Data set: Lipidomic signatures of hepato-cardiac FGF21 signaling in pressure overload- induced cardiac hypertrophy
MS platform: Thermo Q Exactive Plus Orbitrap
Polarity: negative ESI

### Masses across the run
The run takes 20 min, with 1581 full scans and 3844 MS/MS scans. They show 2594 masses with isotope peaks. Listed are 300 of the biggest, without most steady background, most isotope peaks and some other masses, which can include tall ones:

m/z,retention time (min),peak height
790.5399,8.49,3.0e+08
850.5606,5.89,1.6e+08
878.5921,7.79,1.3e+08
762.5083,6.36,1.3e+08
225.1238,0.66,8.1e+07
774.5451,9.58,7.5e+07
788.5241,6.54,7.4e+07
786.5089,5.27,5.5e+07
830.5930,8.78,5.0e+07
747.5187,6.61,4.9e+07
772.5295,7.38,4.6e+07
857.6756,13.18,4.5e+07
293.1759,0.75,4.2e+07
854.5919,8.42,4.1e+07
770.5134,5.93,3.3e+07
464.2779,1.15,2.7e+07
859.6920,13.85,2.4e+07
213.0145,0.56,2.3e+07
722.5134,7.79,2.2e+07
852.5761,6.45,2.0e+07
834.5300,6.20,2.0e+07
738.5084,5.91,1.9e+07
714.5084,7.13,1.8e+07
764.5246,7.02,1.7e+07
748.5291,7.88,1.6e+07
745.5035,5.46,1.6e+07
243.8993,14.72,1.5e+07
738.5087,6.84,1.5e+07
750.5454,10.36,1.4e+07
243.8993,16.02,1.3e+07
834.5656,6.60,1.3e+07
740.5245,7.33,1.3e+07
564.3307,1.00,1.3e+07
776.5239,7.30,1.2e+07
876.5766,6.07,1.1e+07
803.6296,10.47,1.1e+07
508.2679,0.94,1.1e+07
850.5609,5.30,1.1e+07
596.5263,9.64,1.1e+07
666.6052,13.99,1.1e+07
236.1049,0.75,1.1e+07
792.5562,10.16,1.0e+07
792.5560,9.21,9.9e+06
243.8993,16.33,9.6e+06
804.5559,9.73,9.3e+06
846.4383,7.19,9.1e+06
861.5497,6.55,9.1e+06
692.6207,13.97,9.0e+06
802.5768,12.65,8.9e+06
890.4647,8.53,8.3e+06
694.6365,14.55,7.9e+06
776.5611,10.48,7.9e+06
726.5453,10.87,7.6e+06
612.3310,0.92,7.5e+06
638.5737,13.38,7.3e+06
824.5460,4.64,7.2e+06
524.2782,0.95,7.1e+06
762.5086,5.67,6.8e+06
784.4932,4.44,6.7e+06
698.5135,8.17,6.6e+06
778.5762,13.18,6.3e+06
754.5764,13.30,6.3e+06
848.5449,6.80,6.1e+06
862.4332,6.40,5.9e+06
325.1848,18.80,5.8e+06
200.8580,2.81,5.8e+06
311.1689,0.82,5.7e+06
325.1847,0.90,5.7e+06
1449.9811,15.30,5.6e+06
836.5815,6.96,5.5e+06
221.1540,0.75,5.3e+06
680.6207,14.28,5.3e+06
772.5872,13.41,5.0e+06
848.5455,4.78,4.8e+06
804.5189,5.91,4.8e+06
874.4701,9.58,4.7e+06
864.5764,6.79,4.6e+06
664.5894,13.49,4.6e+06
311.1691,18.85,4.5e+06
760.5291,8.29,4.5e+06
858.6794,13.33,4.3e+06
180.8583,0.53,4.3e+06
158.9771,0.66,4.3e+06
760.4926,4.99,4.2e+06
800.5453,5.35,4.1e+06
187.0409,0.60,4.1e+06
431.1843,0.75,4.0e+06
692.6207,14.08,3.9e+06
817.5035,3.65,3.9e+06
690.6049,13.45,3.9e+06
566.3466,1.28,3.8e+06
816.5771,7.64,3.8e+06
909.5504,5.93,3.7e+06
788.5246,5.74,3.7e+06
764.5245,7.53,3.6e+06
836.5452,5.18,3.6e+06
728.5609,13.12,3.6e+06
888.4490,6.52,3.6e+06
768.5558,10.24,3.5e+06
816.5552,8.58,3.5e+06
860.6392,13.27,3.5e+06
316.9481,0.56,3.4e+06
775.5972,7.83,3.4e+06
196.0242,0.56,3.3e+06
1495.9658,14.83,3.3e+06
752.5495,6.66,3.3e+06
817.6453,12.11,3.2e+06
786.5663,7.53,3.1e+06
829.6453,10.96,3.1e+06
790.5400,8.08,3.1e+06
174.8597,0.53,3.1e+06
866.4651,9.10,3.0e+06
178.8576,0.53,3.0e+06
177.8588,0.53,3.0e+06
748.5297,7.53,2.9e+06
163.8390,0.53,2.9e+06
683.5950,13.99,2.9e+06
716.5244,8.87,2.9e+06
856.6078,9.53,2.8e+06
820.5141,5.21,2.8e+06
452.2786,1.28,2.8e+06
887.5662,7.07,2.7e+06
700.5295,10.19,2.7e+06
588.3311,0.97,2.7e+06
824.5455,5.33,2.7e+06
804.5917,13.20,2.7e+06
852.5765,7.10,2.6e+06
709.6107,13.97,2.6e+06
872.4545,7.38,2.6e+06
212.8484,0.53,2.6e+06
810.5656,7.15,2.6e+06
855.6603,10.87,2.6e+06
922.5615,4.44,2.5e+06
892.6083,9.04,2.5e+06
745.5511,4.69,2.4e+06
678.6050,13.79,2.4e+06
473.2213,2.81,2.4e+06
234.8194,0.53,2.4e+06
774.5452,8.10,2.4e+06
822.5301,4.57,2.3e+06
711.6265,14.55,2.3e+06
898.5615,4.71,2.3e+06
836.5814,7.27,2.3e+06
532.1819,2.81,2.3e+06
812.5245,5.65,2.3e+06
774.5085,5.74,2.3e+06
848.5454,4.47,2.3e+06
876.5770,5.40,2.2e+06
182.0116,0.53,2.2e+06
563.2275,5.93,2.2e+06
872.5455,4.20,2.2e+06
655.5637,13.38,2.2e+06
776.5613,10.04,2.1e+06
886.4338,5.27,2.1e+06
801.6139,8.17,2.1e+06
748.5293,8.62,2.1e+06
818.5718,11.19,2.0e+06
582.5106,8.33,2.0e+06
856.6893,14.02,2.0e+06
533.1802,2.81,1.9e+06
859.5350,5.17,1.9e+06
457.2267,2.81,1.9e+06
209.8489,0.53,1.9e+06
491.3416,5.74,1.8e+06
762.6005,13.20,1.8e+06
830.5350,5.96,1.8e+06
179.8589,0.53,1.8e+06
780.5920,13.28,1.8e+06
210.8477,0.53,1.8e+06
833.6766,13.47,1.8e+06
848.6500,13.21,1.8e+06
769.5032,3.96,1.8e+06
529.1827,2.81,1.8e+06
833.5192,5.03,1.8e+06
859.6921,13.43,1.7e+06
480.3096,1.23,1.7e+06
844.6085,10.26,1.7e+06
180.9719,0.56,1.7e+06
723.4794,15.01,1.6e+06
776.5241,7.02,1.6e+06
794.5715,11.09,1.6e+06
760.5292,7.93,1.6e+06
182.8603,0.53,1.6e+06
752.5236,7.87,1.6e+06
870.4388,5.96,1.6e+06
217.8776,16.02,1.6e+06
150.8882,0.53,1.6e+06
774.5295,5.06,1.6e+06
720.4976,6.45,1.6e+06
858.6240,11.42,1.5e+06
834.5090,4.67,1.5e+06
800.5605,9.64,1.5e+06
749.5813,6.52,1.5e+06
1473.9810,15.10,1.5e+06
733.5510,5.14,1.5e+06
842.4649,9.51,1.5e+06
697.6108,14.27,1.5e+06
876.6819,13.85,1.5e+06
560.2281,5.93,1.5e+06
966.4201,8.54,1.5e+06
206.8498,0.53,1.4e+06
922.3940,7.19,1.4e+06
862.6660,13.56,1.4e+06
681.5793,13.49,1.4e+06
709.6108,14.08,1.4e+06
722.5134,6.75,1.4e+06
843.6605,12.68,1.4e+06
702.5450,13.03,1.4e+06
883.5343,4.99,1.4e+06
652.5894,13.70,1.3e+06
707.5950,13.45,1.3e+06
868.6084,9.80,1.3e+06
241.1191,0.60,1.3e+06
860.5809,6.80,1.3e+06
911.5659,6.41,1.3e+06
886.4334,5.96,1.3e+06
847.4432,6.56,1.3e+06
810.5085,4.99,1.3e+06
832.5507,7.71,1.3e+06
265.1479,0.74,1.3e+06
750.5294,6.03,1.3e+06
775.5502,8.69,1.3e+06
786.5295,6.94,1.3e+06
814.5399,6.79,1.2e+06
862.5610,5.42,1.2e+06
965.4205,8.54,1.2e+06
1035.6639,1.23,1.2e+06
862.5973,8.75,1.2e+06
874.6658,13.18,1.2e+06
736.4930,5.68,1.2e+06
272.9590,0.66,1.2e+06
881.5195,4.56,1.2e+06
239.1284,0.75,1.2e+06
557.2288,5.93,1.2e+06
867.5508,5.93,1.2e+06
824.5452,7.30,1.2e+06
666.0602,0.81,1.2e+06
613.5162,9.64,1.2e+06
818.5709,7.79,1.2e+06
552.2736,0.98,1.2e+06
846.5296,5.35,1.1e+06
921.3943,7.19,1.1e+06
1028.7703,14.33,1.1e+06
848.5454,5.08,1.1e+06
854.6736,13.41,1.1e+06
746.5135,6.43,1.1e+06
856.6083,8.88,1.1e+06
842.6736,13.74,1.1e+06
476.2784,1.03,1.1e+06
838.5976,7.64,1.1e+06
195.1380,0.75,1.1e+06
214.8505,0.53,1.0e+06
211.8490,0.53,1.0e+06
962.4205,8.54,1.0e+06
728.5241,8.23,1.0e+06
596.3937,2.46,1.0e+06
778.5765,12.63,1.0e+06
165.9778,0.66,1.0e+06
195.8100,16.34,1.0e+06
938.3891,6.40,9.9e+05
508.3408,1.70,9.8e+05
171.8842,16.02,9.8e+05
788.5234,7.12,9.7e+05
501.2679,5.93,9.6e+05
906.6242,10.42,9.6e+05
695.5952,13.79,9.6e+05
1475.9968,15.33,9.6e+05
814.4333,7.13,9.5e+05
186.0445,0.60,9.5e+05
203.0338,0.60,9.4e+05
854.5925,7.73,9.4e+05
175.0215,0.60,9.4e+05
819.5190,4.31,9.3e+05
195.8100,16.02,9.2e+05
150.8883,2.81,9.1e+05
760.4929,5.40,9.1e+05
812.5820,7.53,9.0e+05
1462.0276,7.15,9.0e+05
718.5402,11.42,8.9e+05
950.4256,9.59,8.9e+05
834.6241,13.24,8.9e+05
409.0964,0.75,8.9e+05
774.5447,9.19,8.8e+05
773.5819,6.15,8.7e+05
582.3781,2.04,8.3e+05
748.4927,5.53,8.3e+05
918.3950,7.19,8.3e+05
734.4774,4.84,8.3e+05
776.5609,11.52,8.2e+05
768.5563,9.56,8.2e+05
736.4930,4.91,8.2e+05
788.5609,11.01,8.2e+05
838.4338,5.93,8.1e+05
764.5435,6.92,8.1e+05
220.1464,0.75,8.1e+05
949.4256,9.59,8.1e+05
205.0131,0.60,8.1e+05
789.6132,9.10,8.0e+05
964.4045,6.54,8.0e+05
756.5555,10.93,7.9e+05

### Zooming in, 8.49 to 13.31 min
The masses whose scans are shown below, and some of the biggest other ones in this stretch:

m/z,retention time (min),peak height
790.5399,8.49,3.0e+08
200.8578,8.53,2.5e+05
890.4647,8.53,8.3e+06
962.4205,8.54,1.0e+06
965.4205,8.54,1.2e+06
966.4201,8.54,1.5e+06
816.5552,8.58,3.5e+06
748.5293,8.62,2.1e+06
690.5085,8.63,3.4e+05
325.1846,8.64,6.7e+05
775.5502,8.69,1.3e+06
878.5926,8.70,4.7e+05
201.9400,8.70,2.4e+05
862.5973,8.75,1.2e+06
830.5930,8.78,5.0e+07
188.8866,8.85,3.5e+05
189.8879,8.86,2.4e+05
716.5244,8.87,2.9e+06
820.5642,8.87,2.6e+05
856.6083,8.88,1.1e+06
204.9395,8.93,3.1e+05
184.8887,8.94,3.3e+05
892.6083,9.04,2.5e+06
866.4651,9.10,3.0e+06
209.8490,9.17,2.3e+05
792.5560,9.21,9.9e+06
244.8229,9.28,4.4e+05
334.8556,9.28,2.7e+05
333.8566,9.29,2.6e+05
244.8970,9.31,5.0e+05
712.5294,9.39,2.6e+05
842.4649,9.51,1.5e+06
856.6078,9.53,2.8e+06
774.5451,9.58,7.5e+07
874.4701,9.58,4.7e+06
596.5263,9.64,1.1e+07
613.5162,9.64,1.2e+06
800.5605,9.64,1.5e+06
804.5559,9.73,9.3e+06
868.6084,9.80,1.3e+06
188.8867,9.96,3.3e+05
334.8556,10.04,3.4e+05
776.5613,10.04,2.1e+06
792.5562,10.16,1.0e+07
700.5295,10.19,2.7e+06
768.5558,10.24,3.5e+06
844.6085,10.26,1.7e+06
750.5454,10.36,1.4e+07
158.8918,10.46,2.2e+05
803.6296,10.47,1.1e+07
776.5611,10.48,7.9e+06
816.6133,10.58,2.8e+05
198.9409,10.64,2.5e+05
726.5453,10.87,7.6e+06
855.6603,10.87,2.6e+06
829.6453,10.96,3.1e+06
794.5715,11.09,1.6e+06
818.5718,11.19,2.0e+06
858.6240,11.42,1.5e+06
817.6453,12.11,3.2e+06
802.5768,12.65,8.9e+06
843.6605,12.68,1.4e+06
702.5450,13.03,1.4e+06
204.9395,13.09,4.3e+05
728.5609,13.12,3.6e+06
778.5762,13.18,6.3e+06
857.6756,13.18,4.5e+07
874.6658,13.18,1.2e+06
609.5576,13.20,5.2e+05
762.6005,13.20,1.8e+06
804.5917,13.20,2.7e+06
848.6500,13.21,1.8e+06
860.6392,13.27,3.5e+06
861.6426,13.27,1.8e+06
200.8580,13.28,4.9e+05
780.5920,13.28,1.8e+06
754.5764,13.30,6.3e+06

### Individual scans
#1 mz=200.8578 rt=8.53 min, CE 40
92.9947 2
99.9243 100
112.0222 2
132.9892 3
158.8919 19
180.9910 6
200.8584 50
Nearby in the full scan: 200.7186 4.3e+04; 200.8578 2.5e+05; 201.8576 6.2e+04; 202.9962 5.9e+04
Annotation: Reads as inorganic or metal-containing ion. (p = 0.80)

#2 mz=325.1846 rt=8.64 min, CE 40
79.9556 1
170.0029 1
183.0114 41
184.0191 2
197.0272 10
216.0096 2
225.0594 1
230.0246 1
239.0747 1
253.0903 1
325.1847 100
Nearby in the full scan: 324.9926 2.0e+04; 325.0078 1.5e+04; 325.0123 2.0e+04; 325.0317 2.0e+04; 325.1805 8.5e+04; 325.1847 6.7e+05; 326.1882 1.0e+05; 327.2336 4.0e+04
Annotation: Tentatively 4-dodecan-6-ylbenzenesulfonic acid, CCCCCCC(CCCCC)c1ccc(S(=O)(=O)O)cc1 or a related isomer (C18H30O3S, [M-H]-). (p = 0.52).
Annotated peaks:
183.0114 = C8H7O3S-
197.0272 = C9H9O3S-
325.1847 = C18H29O3S- precursor

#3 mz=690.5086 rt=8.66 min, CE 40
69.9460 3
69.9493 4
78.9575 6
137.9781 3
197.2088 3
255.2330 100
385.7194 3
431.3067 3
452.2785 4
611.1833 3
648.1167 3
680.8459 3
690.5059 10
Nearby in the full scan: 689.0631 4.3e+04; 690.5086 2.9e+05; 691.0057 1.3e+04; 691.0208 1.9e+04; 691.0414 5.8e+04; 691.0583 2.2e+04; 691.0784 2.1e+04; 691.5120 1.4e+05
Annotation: Tentatively the lipid PE 32:0 (C37H74NO8P, [M-H]-). This scan alone may not settle the call. (p = 0.52).
Annotated peaks:
255.2330 = C16H31O2-
452.2785 = C21H43NO7P-
690.5059 = C37H73NO8P- precursor

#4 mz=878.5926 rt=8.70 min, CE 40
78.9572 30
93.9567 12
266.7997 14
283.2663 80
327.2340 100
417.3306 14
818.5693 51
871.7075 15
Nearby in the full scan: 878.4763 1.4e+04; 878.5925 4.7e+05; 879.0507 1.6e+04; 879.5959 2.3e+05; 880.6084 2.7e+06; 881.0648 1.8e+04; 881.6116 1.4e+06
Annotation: Composition C49H85NO10P-; not identified further.

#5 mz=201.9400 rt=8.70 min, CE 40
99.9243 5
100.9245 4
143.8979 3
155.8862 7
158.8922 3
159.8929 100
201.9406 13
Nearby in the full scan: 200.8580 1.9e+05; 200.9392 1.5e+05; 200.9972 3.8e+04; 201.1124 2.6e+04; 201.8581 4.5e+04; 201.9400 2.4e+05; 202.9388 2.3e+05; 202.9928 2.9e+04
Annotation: Reads as inorganic or metal-containing ion. (p = 0.80)

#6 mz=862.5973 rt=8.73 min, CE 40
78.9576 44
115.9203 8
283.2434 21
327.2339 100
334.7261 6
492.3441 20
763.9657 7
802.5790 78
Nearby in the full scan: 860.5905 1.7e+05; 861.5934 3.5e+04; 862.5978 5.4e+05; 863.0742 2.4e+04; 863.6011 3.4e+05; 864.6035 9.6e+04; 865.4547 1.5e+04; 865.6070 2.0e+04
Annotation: Likely formula C48H84NO7P ([M+HCOO]-, ion C49H85NO9P-). This scan alone may not settle the call. (p = 0.90).
Annotated peaks:
283.2434 = C21H31-
492.3441 = C25H51NO6P-

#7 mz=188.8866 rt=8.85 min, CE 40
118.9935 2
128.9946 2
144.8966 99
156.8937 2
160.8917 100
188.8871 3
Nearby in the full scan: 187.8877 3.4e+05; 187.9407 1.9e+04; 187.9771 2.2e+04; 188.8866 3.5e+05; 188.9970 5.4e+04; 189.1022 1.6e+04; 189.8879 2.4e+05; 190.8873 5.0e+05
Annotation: Reads as inorganic or metal-containing ion. (p = 0.80)

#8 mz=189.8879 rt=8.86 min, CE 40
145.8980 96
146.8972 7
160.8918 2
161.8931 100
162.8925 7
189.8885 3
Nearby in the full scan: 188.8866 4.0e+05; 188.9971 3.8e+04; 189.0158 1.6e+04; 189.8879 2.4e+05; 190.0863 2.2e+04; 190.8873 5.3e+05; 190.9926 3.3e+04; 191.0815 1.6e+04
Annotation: Reads as inorganic or metal-containing ion. (p = 0.80)

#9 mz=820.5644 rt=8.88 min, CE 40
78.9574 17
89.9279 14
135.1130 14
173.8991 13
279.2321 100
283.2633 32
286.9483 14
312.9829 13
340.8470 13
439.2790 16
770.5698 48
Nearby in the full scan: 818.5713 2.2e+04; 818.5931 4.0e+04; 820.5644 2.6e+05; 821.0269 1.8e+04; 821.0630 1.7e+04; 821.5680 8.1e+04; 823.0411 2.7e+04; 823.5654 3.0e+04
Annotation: Tentatively the lipid PC 36:2 (C44H84NO8P, [M+Cl]-).

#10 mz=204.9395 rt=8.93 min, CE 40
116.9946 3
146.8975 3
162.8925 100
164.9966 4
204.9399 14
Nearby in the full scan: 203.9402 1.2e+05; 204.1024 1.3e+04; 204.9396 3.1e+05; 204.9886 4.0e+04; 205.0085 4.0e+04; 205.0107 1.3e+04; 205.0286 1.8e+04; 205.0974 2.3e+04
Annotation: Reads as inorganic or metal-containing ion. (p = 0.80)

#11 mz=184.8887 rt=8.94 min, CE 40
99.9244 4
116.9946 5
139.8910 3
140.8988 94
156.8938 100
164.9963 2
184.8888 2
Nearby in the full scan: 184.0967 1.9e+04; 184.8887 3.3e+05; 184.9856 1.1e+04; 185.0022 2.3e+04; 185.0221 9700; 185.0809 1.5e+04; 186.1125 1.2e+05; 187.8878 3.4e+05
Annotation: Reads as inorganic or metal-containing ion. (p = 0.80)

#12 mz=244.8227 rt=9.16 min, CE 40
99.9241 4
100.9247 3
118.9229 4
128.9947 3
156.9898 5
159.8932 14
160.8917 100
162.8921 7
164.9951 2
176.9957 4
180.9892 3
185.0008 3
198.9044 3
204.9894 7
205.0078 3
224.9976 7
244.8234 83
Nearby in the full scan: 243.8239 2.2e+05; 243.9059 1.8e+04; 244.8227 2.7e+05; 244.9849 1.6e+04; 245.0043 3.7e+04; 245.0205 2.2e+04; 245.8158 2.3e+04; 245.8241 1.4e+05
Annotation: Reads as inorganic or metal-containing ion. (p = 0.80)

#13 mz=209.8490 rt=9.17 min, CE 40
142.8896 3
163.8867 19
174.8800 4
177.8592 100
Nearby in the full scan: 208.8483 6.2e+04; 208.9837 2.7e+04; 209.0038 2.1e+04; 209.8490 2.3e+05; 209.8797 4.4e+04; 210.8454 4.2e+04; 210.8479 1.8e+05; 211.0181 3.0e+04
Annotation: Reads as inorganic or metal-containing ion. (p = 0.80)

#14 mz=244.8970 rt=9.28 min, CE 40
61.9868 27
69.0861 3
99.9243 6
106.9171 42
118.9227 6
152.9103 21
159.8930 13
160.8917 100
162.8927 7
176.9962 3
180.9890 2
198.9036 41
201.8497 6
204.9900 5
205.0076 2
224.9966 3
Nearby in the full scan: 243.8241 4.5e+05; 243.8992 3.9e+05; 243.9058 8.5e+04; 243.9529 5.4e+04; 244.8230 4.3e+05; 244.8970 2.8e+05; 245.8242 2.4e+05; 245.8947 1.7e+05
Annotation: Reads as inorganic or metal-containing ion. (p = 0.80) The spectrum may be mixed.

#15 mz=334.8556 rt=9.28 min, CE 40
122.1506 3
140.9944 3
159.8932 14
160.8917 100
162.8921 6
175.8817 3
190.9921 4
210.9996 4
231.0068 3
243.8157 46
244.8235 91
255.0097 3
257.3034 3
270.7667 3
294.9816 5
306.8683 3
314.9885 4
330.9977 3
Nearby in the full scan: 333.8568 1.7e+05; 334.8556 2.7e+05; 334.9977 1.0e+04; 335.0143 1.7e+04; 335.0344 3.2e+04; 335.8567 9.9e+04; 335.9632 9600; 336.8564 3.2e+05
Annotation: Reads as inorganic or metal-containing ion. (p = 0.80)

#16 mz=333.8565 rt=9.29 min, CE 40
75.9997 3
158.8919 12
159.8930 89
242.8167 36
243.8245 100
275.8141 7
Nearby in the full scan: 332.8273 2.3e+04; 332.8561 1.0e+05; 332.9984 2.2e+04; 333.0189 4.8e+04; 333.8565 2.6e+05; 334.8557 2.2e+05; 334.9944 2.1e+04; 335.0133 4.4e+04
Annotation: Reads as inorganic or metal-containing ion. (p = 0.80)

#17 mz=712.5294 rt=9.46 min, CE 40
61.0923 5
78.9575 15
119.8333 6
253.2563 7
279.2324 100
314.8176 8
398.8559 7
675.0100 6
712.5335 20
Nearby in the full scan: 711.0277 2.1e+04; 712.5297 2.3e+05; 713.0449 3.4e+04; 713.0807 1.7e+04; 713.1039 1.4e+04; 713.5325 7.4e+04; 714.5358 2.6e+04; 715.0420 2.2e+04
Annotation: Tentative composition C40H75NO7P-.
Annotated peaks:
279.2324 = C18H31O2-
712.5335 = C40H75NO7P- precursor

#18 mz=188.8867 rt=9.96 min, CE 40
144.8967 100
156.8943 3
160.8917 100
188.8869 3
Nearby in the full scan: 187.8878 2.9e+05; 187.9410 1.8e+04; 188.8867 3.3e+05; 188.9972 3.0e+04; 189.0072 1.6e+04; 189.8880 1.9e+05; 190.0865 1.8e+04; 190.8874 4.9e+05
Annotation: Reads as inorganic or metal-containing ion. (p = 0.80)

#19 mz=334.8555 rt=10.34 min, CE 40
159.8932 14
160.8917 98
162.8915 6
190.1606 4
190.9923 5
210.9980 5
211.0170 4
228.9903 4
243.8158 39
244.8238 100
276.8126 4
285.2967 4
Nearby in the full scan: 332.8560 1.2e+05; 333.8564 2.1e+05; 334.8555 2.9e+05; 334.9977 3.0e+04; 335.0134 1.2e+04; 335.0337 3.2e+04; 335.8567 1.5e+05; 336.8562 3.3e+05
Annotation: Reads as inorganic or metal-containing ion. (p = 0.80)

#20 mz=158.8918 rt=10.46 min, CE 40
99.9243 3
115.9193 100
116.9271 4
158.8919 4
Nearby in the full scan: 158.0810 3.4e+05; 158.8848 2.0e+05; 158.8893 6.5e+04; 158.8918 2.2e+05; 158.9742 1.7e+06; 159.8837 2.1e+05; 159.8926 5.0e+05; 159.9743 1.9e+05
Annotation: Reads as inorganic or metal-containing ion. (p = 0.80) The spectrum may be mixed.

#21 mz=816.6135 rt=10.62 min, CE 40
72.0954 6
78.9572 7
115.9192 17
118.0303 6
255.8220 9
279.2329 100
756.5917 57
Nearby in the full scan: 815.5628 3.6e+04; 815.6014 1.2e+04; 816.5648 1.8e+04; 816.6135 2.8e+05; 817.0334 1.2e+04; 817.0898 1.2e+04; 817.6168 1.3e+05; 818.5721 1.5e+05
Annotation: Likely formula C44H86NO7P ([M+HCOO]-, ion C45H87NO9P-). (p = 0.94).
Annotated peaks:
118.0303 = C7H4NO-
279.2329 = C18H31O2-
756.5917 = C43H83NO7P- (loss of C2H4O2)

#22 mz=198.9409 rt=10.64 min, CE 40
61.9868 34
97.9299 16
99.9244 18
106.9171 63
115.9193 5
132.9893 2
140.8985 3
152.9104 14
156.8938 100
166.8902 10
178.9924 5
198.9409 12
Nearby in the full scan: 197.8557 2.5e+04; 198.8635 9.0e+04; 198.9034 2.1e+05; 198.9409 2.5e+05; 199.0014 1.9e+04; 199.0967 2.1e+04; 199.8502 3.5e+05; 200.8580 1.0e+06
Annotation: Reads as inorganic or metal-containing ion. (p = 0.80) The spectrum may be mixed.

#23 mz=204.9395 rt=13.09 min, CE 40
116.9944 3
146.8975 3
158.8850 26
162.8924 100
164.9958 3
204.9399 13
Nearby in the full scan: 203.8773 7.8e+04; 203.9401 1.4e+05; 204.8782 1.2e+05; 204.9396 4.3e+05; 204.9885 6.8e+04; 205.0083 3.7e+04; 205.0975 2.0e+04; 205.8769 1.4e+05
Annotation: Reads as inorganic or metal-containing ion. (p = 0.80)

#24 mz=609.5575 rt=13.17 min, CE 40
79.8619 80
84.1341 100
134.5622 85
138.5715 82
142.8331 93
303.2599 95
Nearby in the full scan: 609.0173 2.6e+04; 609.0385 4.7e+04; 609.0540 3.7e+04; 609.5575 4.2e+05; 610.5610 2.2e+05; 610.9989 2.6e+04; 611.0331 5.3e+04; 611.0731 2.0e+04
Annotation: Composition C37H73N2O4-; not identified further. This scan alone may not settle the call. Some main peaks are unassigned, so the spectrum may be mixed.

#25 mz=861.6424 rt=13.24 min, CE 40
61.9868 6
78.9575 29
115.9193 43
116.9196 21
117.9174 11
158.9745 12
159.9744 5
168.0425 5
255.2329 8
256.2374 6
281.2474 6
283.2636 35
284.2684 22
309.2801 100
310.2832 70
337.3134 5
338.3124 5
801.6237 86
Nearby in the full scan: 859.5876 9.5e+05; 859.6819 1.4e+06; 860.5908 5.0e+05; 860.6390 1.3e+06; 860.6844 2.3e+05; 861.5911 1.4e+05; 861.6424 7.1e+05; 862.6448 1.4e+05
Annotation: Probably PC 38:1, C46H90NO8P, as [M+HCOO]-. What was isolated is the M+1 isotope of that ion. (p = 0.89)

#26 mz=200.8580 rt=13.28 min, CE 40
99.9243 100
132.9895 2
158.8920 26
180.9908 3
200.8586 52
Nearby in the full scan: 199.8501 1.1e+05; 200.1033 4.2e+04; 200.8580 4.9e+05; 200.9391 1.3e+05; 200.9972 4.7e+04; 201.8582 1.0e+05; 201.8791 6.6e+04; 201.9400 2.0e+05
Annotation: Reads as inorganic or metal-containing ion. (p = 0.80)

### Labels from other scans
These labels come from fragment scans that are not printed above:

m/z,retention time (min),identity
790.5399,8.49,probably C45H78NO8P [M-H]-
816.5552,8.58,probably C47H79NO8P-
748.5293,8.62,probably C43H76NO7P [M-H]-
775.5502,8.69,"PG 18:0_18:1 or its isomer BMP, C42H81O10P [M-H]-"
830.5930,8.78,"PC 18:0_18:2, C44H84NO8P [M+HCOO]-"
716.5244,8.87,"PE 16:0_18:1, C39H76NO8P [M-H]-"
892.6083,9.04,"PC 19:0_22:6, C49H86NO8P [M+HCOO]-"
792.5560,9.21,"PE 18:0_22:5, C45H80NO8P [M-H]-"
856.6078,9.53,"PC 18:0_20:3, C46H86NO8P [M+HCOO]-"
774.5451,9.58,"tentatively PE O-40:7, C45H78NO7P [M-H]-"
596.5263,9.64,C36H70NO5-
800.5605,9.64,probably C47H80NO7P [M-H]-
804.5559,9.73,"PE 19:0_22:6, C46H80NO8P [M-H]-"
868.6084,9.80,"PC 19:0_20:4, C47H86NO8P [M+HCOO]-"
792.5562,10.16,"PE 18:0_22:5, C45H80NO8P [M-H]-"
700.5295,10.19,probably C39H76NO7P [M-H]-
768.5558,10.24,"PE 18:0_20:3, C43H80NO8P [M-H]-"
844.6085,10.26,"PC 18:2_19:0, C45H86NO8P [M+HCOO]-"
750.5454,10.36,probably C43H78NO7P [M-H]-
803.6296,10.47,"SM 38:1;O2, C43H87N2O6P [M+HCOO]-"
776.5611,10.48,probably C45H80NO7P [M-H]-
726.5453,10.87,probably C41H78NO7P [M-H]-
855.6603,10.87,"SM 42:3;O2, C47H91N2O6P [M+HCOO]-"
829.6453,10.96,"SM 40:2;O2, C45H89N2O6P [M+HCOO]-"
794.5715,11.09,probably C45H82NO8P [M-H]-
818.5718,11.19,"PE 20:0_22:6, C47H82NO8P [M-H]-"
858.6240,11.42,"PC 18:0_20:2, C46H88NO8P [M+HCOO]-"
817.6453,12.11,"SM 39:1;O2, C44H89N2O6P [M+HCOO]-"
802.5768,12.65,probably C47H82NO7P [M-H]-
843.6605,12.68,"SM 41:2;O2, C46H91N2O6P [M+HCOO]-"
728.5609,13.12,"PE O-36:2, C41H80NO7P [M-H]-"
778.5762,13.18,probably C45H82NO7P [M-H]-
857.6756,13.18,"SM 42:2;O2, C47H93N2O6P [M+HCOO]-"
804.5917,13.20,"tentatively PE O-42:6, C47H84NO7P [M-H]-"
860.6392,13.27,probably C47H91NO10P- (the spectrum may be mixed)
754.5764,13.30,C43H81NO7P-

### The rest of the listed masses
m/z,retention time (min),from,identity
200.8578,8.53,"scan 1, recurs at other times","probably an inorganic or metal-containing ion (perhaps background, or a peak's tail)"
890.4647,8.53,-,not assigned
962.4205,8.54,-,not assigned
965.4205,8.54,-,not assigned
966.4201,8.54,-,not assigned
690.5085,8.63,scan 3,"tentatively PE 32:0, C37H74NO8P [M-H]-"
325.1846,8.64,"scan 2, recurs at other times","tentatively 4-dodecan-6-ylbenzenesulfonic acid or an isomer, C18H30O3S [M-H]-, usually a lab contaminant (perhaps background, or a peak's tail)"
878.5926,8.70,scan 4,probably C49H85NO10P-
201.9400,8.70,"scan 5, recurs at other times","probably an inorganic or metal-containing ion (perhaps background, or a peak's tail)"
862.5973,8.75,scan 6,probably C48H84NO7P [M+HCOO]-
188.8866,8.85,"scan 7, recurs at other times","probably an inorganic or metal-containing ion (perhaps background, or a peak's tail)"
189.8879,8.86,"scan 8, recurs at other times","probably an inorganic or metal-containing ion (perhaps background, or a peak's tail)"
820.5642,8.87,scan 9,"tentatively PC 36:2, C44H84NO8P [M+Cl]-"
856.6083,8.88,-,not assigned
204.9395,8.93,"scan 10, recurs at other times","probably an inorganic or metal-containing ion (perhaps background, or a peak's tail)"
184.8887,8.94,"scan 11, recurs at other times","probably an inorganic or metal-containing ion (perhaps background, or a peak's tail)"
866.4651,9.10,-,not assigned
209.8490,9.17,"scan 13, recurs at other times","probably an inorganic or metal-containing ion (perhaps background, or a peak's tail)"
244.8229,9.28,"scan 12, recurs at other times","probably an inorganic or metal-containing ion (perhaps background, or a peak's tail)"
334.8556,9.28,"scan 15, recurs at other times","probably an inorganic or metal-containing ion (perhaps background, or a peak's tail)"
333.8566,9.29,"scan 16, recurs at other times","probably an inorganic or metal-containing ion (perhaps background, or a peak's tail)"
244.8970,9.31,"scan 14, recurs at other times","probably an inorganic or metal-containing ion (perhaps background, or a peak's tail)"
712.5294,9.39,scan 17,tentatively C40H75NO7P-
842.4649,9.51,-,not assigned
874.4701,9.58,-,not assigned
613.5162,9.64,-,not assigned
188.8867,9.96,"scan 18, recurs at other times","probably an inorganic or metal-containing ion (perhaps background, or a peak's tail)"
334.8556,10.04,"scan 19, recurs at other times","probably an inorganic or metal-containing ion (perhaps background, or a peak's tail)"
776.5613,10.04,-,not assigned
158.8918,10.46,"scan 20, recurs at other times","probably an inorganic or metal-containing ion (perhaps background, or a peak's tail)"
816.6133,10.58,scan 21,probably C44H86NO7P [M+HCOO]-
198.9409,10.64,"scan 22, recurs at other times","probably an inorganic or metal-containing ion (perhaps background, or a peak's tail)"
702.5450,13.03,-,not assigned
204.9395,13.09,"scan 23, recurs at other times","probably an inorganic or metal-containing ion (perhaps background, or a peak's tail)"
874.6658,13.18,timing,probably [M+NO3]- of the molecule that gives 857.6756 (SM 42:2;O2)
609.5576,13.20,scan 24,probably C37H73N2O4- (the spectrum may be mixed)
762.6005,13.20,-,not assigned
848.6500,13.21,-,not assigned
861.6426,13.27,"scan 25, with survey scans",probably an isotope peak of 860.6392
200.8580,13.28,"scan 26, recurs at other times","probably an inorganic or metal-containing ion (perhaps background, or a peak's tail)"
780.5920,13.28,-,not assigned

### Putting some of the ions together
- At 13.18 min, 2 masses probably come from one molecule, SM 42:2;O2 (C47H93N2O6P): 857.6756 [M+HCOO]- and 874.6658 [M+NO3]-.